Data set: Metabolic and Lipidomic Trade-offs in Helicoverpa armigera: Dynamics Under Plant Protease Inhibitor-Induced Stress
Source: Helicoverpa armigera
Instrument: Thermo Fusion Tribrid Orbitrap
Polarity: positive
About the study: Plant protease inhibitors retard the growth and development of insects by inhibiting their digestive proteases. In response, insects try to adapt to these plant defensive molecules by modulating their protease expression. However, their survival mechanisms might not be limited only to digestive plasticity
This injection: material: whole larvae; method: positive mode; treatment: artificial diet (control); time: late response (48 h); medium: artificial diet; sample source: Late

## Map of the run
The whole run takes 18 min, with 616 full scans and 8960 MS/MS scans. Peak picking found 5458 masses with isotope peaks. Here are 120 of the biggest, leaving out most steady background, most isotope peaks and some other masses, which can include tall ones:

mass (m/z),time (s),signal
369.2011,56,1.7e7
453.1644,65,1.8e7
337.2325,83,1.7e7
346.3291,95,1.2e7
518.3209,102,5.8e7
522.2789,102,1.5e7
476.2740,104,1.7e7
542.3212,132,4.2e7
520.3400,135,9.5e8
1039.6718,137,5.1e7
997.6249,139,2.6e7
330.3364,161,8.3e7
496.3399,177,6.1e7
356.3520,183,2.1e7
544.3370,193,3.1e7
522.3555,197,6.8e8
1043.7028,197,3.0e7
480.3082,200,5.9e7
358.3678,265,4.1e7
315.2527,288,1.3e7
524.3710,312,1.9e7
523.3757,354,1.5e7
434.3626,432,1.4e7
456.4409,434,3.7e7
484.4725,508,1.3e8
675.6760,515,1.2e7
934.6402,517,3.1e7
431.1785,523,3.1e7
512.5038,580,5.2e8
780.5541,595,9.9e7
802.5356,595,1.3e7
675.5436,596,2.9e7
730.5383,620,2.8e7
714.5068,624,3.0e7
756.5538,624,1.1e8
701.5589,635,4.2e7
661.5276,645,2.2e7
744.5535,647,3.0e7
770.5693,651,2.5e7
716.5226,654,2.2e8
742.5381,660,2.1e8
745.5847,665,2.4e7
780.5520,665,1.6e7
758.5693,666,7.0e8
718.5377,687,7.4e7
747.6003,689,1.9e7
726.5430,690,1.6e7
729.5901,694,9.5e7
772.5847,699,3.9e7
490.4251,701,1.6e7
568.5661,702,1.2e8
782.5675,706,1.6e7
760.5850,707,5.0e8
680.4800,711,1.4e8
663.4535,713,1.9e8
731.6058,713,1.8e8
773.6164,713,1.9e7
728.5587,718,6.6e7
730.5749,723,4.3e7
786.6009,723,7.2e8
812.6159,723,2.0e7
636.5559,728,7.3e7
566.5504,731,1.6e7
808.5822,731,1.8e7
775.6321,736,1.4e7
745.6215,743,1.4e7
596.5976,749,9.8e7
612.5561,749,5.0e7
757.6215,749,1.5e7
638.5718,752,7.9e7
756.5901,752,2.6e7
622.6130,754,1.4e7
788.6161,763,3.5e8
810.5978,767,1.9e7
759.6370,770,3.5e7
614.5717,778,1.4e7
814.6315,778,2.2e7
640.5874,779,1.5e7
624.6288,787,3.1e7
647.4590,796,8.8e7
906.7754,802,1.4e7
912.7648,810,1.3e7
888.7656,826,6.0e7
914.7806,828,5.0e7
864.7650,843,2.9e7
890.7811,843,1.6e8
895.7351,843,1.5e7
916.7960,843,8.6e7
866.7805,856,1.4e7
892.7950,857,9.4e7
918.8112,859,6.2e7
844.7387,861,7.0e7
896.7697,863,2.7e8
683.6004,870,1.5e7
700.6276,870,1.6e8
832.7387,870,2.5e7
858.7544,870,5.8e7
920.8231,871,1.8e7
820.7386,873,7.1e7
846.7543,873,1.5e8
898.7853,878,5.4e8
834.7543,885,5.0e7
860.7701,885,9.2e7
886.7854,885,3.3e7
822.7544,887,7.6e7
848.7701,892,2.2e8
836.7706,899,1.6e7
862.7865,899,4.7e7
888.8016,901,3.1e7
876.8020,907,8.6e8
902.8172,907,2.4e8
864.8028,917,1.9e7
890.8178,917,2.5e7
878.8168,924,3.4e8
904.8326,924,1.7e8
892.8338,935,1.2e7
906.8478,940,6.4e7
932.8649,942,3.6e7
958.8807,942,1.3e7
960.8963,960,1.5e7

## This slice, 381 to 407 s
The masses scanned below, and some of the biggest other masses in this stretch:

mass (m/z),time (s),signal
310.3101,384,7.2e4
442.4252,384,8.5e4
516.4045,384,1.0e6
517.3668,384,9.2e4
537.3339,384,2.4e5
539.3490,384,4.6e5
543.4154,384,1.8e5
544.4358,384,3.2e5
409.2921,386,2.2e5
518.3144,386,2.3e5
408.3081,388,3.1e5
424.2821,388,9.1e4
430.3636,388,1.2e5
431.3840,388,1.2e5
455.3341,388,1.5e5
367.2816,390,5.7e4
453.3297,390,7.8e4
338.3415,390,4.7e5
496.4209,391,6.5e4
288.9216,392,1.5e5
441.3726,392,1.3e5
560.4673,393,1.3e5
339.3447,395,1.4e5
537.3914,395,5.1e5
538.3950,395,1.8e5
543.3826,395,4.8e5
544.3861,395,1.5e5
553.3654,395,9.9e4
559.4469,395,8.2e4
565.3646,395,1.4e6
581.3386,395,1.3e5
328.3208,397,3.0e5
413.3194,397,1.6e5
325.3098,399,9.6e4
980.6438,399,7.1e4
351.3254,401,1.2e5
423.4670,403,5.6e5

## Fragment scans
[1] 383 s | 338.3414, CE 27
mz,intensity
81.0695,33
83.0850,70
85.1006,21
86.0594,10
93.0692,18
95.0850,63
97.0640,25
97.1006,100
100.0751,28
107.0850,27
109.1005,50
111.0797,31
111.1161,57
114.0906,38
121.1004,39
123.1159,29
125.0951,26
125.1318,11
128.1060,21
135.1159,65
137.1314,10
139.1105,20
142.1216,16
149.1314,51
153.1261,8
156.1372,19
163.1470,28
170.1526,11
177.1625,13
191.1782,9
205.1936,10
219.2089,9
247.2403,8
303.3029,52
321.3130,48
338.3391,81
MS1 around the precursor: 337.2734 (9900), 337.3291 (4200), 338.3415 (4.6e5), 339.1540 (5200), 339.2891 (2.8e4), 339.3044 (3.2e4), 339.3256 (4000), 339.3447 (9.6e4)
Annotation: Composition C22H44NO+; not identified further. Class: Fatty Acyls. May be an in-source fragment.
Assigned peaks: m/z 338.3391 C22H44NO+ precursor; m/z 321.3130 C22H41O+; m/z 303.3029 C22H39+; m/z 177.1625 C13H21+; m/z 170.1526 C10H20NO+; m/z 163.1470 C12H19+; m/z 156.1372 C9H18NO+; m/z 153.1261 C10H17O+; m/z 149.1314 C11H17+; m/z 142.1216 C8H16NO+; m/z 139.1105 C9H15O+; m/z 137.1314 C10H17+; m/z 135.1159 C10H15+; m/z 128.1060 C7H14NO+; m/z 125.1318 C9H17+; m/z 125.0951 C8H13O+; m/z 123.1159 C9H15+; m/z 121.1004 C9H13+; m/z 114.0906 C6H12NO+; m/z 111.1161 C8H15+; m/z 111.0797 C7H11O+; m/z 109.1005 C8H13+; m/z 107.0850 C8H11+; m/z 100.0751 C5H10NO+; m/z 97.1006 C7H13+; m/z 97.0640 C6H9O+; m/z 95.0850 C7H11+; m/z 93.0692 C7H9+; m/z 86.0594 C4H8NO+; m/z 85.1006 C6H13+; m/z 83.0850 C6H11+; m/z 81.0695 C6H9+

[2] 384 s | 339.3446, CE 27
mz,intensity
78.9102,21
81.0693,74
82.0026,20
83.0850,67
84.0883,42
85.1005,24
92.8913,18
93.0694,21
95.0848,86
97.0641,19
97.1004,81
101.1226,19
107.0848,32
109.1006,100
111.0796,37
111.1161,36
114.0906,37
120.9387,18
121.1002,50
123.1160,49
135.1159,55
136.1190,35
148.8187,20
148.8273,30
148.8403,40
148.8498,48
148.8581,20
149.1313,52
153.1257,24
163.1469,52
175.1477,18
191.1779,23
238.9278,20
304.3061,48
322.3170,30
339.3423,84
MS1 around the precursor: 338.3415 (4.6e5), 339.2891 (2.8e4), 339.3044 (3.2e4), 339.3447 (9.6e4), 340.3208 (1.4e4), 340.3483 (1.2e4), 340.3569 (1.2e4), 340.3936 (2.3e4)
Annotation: A weak lead: FA 22:1 amide, C22H43NO, [M+H]+. What was isolated is the M+1 isotope of that ion.

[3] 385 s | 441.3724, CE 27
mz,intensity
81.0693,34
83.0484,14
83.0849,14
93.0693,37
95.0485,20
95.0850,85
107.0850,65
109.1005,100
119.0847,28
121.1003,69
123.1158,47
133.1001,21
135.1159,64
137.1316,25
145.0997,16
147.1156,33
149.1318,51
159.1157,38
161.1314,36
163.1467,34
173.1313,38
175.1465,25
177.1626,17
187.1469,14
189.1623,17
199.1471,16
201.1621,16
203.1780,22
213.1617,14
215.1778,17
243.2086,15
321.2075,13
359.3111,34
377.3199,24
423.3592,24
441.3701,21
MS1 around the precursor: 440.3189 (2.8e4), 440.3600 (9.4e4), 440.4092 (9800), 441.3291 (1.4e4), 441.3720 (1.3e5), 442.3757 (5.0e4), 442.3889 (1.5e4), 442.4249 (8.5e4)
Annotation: Composition C30H49O2+; not identified further. Class: Prenol lipids.
Assigned peaks: m/z 441.3701 C30H49O2+ precursor; m/z 423.3592 C30H47O+; m/z 377.3199 C28H41+; m/z 243.2086 C18H27+; m/z 215.1778 C16H23+; m/z 213.1617 C16H21+; m/z 203.1780 C15H23+; m/z 201.1621 C15H21+; m/z 199.1471 C15H19+; m/z 189.1623 C14H21+; m/z 187.1469 C14H19+; m/z 177.1626 C13H21+; m/z 175.1465 C13H19+; m/z 173.1313 C13H17+; m/z 163.1467 C12H19+; m/z 161.1314 C12H17+; m/z 159.1157 C12H15+; m/z 149.1318 C11H17+; m/z 147.1156 C11H15+; m/z 145.0997 C11H13+; m/z 137.1316 C10H17+; m/z 135.1159 C10H15+; m/z 133.1001 C10H13+; m/z 123.1158 C9H15+; m/z 121.1003 C9H13+; m/z 119.0847 C9H11+; m/z 109.1005 C8H13+; m/z 107.0850 C8H11+; m/z 95.0850 C7H11+; m/z 95.0485 C6H7O+; m/z 93.0693 C7H9+; m/z 83.0849 C6H11+; m/z 83.0484 C5H7O+; m/z 81.0693 C6H9+
Candidates for C30H48O2 [M+H]+, with the chance of each: allobetulone, CC1(C)CCC23CCC4(C)C(CCC5C6(C)CCC(=O)C(C)(C)C6CCC54C)C2C1OC3 8%; Betulinaldehyde, C=C(C)C1CCC2(C=O)CCC3(C)C(CCC4C5(C)CCC(O)C(C)(C)C5CCC43C)C12 4%; CC1(C)CCC23CCC4(C)C(CCC5C6(C)C(=O)CCC(C)(C)C6CCC54C)C2C1OC3 4%; C=C(C=O)C1CCC2(C)CCC3(C)C(CCC4C5(C)CCC(O)C(C)(C)C5CCC43C)C12 3%; not listed 81%

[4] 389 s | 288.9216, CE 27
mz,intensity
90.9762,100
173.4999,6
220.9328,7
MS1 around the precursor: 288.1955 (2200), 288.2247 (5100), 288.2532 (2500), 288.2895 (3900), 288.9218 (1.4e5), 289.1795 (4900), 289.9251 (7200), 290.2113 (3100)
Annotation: Reads as inorganic or metal-containing ion. A better scan would help confirm this.

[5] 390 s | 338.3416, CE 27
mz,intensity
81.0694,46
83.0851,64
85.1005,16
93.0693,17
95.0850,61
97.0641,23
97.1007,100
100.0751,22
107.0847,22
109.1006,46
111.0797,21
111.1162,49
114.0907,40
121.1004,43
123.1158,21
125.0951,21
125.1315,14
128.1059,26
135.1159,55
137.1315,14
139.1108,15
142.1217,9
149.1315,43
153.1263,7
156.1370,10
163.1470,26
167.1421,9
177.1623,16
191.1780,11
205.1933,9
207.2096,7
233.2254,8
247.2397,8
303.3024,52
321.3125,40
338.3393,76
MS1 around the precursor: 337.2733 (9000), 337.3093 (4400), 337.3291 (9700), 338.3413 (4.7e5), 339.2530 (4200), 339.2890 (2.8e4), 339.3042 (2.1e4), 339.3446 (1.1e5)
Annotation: Composition C22H44NO+; not identified further. Class: Fatty Acyls. May be an in-source fragment.
Assigned peaks: m/z 338.3393 C22H44NO+ precursor; m/z 321.3125 C22H41O+; m/z 303.3024 C22H39+; m/z 207.2096 C15H27+; m/z 177.1623 C13H21+; m/z 167.1421 C11H19O+; m/z 163.1470 C12H19+; m/z 156.1370 C9H18NO+; m/z 153.1263 C10H17O+; m/z 149.1315 C11H17+; m/z 142.1217 C8H16NO+; m/z 139.1108 C9H15O+; m/z 137.1315 C10H17+; m/z 135.1159 C10H15+; m/z 128.1059 C7H14NO+; m/z 125.1315 C9H17+; m/z 125.0951 C8H13O+; m/z 123.1158 C9H15+; m/z 121.1004 C9H13+; m/z 114.0907 C6H12NO+; m/z 111.1162 C8H15+; m/z 111.0797 C7H11O+; m/z 109.1006 C8H13+; m/z 107.0847 C8H11+; m/z 100.0751 C5H10NO+; m/z 97.1007 C7H13+; m/z 97.0641 C6H9O+; m/z 95.0850 C7H11+; m/z 93.0693 C7H9+; m/z 85.1005 C6H13+; m/z 83.0851 C6H11+; m/z 81.0694 C6H9+

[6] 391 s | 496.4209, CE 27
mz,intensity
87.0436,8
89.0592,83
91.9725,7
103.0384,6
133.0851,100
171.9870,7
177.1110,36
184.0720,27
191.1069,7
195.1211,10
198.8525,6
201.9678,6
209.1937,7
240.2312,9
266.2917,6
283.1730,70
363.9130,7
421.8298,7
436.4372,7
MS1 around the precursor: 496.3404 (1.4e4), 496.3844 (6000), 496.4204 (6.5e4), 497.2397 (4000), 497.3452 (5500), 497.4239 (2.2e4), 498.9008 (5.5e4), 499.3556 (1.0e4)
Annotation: C26H58NO7+; most likely C26H54O7 as [M+NH4]+. No structure assigned.
Assigned peaks: m/z 283.1730 C12H27O7+; m/z 240.2312 C15H30NO+; m/z 195.1211 C8H19O5+; m/z 103.0384 C4H7O3+; m/z 87.0436 C4H7O2+

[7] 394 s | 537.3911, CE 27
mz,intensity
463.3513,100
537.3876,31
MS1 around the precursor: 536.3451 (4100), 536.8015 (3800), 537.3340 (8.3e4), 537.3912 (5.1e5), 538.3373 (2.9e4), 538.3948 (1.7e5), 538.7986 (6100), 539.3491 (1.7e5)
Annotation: Best ion formula, uncertain: C33H54NaO4+.
Assigned peaks: m/z 537.3876 C33H54NaO4+ precursor; m/z 463.3513 C30H48NaO2+

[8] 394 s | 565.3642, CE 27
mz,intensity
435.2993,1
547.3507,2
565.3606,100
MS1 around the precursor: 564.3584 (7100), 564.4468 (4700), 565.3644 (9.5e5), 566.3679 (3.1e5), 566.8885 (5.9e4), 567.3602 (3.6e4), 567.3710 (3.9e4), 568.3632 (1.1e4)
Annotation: C29H54N2NaO5S+; most likely C29H54N2O5S as [M+Na]+. No structure assigned. Class: Fatty Acyls. Another ion of the same compound would help confirm this.
Assigned peaks: m/z 565.3606 C29H54N2NaO5S+ precursor; m/z 547.3507 C29H52N2NaO4S+; m/z 435.2993 C23H44N2NaO2S+

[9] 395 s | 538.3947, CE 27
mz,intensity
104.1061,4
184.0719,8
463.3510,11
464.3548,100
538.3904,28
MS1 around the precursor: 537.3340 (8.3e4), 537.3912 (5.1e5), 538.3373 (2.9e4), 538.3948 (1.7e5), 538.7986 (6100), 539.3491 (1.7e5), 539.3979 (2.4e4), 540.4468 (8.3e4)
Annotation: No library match. Ranked ion formulas (unconfirmed): C27H56NO9+ 0.61. If right, neutral C27H52O9, [M+NH4]+.

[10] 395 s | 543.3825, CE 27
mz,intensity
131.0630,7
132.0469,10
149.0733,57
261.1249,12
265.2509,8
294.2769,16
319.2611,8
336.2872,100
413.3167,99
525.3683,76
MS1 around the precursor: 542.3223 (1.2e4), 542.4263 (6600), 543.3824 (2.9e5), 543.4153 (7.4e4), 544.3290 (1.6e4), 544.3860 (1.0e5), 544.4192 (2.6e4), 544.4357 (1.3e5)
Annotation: Elutes with scan 8, and together they fit one molecule, C29H54N2O5S, as [M+Na]+ there and [M+H]+ here. The ion is then C29H55N2O5S+.
Assigned peaks: m/z 525.3683 C29H53N2O4S+; m/z 413.3167 C23H45N2O2S+; m/z 336.2872 C21H38NO2+; m/z 319.2611 C21H35O2+; m/z 294.2769 C19H36NO+; m/z 265.2509 C18H33O+; m/z 149.0733 C5H13N2OS+; m/z 132.0469 C5H10NOS+; m/z 131.0630 C5H11N2S+
Candidates for C29H54N2O5S [M+H]+, with the chance of each: CCCCCCCCC=CCCCCCCCC(=O)SCCNC(=O)CCNC(=O)C(O)C(C)(C)CO (in silico) 17%; not listed 83%

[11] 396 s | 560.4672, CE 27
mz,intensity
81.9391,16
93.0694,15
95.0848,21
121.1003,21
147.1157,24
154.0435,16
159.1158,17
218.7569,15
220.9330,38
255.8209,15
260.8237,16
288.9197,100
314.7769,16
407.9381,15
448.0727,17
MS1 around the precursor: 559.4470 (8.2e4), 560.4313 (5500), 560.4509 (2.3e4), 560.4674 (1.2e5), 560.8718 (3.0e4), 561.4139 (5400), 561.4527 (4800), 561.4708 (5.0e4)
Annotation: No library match. Formula: undetermined. Small ions: 159.1158 C12H15+, 147.1157 C11H15+, 121.1003 C9H13+, 95.0848 C7H11+, 93.0694 C7H9+.

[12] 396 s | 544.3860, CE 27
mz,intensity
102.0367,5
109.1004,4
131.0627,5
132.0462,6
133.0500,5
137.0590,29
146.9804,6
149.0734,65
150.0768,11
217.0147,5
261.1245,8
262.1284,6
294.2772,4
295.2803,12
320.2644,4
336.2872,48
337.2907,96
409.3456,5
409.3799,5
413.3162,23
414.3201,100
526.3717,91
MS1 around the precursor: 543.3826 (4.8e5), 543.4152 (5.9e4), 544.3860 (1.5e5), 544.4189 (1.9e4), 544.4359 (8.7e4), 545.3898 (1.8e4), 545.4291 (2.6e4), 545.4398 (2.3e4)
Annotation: C29H55N2O5S+; most likely C29H54N2O5S as [M+H]+. No structure assigned. What was isolated is the M+1 isotope of that ion.

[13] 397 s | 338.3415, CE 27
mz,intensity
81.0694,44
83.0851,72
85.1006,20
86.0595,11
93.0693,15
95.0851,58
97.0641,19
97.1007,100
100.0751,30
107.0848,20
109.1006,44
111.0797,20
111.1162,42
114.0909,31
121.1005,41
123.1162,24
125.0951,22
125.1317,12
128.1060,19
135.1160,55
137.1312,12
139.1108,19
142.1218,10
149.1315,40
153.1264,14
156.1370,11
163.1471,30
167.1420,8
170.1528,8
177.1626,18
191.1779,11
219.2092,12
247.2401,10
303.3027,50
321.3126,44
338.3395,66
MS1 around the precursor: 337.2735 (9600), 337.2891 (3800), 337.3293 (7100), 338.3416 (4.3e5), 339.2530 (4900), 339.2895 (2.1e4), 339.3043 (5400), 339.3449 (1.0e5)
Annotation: Composition C22H44NO+; not identified further. Class: Fatty Acyls.
Assigned peaks: m/z 338.3395 C22H44NO+ precursor; m/z 321.3126 C22H41O+; m/z 303.3027 C22H39+; m/z 177.1626 C13H21+; m/z 170.1528 C10H20NO+; m/z 167.1420 C11H19O+; m/z 163.1471 C12H19+; m/z 156.1370 C9H18NO+; m/z 153.1264 C10H17O+; m/z 149.1315 C11H17+; m/z 142.1218 C8H16NO+; m/z 139.1108 C9H15O+; m/z 137.1312 C10H17+; m/z 135.1160 C10H15+; m/z 128.1060 C7H14NO+; m/z 125.1317 C9H17+; m/z 125.0951 C8H13O+; m/z 123.1162 C9H15+; m/z 121.1005 C9H13+; m/z 114.0909 C6H12NO+; m/z 111.1162 C8H15+; m/z 111.0797 C7H11O+; m/z 109.1006 C8H13+; m/z 107.0848 C8H11+; m/z 100.0751 C5H10NO+; m/z 97.1007 C7H13+; m/z 97.0641 C6H9O+; m/z 95.0851 C7H11+; m/z 93.0693 C7H9+; m/z 86.0595 C4H8NO+; m/z 85.1006 C6H13+; m/z 83.0851 C6H11+; m/z 81.0694 C6H9+

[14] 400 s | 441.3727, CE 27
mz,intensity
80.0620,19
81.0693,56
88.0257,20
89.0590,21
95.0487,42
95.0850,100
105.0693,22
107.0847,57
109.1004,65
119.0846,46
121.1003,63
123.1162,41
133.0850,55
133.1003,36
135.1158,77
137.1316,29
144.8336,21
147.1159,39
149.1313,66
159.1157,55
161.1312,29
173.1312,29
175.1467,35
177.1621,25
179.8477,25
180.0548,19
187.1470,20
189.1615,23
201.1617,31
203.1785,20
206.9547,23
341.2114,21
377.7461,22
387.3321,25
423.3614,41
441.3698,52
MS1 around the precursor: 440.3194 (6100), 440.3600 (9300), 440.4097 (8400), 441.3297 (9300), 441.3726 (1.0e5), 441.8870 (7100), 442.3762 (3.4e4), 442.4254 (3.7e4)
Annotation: Composition C30H49O2+; not identified further.
Assigned peaks: m/z 441.3698 C30H49O2+ precursor; m/z 423.3614 C30H47O+; m/z 203.1785 C15H23+; m/z 201.1617 C15H21+; m/z 187.1470 C14H19+; m/z 177.1621 C13H21+; m/z 175.1467 C13H19+; m/z 173.1312 C13H17+; m/z 161.1312 C12H17+; m/z 159.1157 C12H15+; m/z 149.1313 C11H17+; m/z 147.1159 C11H15+; m/z 137.1316 C10H17+; m/z 135.1158 C10H15+; m/z 133.1003 C10H13+; m/z 123.1162 C9H15+; m/z 121.1003 C9H13+; m/z 119.0846 C9H11+; m/z 109.1004 C8H13+; m/z 107.0847 C8H11+; m/z 105.0693 C8H9+; m/z 95.0850 C7H11+; m/z 95.0487 C6H7O+; m/z 81.0693 C6H9+

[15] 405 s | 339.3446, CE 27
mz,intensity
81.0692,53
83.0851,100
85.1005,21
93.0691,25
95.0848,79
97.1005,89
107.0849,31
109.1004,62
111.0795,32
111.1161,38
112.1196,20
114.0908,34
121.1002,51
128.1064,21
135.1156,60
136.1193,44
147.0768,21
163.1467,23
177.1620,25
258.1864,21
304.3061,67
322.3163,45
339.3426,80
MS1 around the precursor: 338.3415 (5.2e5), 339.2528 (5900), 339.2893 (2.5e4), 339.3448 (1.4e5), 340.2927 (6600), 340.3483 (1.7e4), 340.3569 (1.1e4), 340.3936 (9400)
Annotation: A weak lead: FA 22:1 amide, C22H43NO, [M+H]+. What was isolated is the M+1 isotope of that ion.

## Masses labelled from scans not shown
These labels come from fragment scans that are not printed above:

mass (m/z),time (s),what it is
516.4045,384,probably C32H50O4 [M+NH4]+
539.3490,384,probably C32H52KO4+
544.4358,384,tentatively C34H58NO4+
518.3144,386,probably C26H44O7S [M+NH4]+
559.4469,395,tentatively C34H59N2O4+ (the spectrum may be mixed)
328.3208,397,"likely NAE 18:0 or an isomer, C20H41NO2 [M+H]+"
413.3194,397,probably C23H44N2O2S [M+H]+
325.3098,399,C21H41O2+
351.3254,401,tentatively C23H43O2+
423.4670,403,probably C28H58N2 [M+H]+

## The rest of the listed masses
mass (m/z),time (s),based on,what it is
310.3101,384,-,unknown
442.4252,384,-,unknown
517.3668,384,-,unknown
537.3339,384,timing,probably [M+K]+ of the molecule that gives 516.4045 (C32H50O4)
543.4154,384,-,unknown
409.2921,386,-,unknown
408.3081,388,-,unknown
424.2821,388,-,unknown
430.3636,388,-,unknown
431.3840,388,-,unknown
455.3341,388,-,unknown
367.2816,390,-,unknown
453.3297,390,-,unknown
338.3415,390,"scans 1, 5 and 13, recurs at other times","C22H44NO+ (perhaps background, or a peak's tail)"
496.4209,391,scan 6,probably C26H54O7 [M+NH4]+
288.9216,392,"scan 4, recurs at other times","probably an inorganic or metal-containing ion (perhaps background, or a peak's tail)"
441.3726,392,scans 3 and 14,C30H49O2+
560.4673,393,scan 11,unknown
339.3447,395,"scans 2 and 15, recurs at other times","perhaps an isotope peak of C22H44NO+ (perhaps background, or a peak's tail)"
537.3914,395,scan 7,tentatively C33H54NaO4+
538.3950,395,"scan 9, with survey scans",probably an isotope peak of 537.3914
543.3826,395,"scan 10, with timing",probably [M+H]+ of the molecule that gives 565.3646 (C29H54N2O5S)
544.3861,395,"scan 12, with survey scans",probably an isotope peak of 543.3826
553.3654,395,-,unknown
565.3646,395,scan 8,probably C29H54N2O5S [M+Na]+
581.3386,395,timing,probably [M+K]+ of the molecule that gives 565.3646 (C29H54N2O5S)
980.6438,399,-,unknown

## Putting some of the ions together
- At 384 s, 2 masses probably come from one molecule, C32H50O4: 516.4045 [M+NH4]+ and 537.3339 [M+K]+.
- At 395 s, 3 masses probably come from one molecule, C29H54N2O5S: 565.3646 [M+Na]+, 543.3826 [M+H]+ and 581.3386 [M+K]+.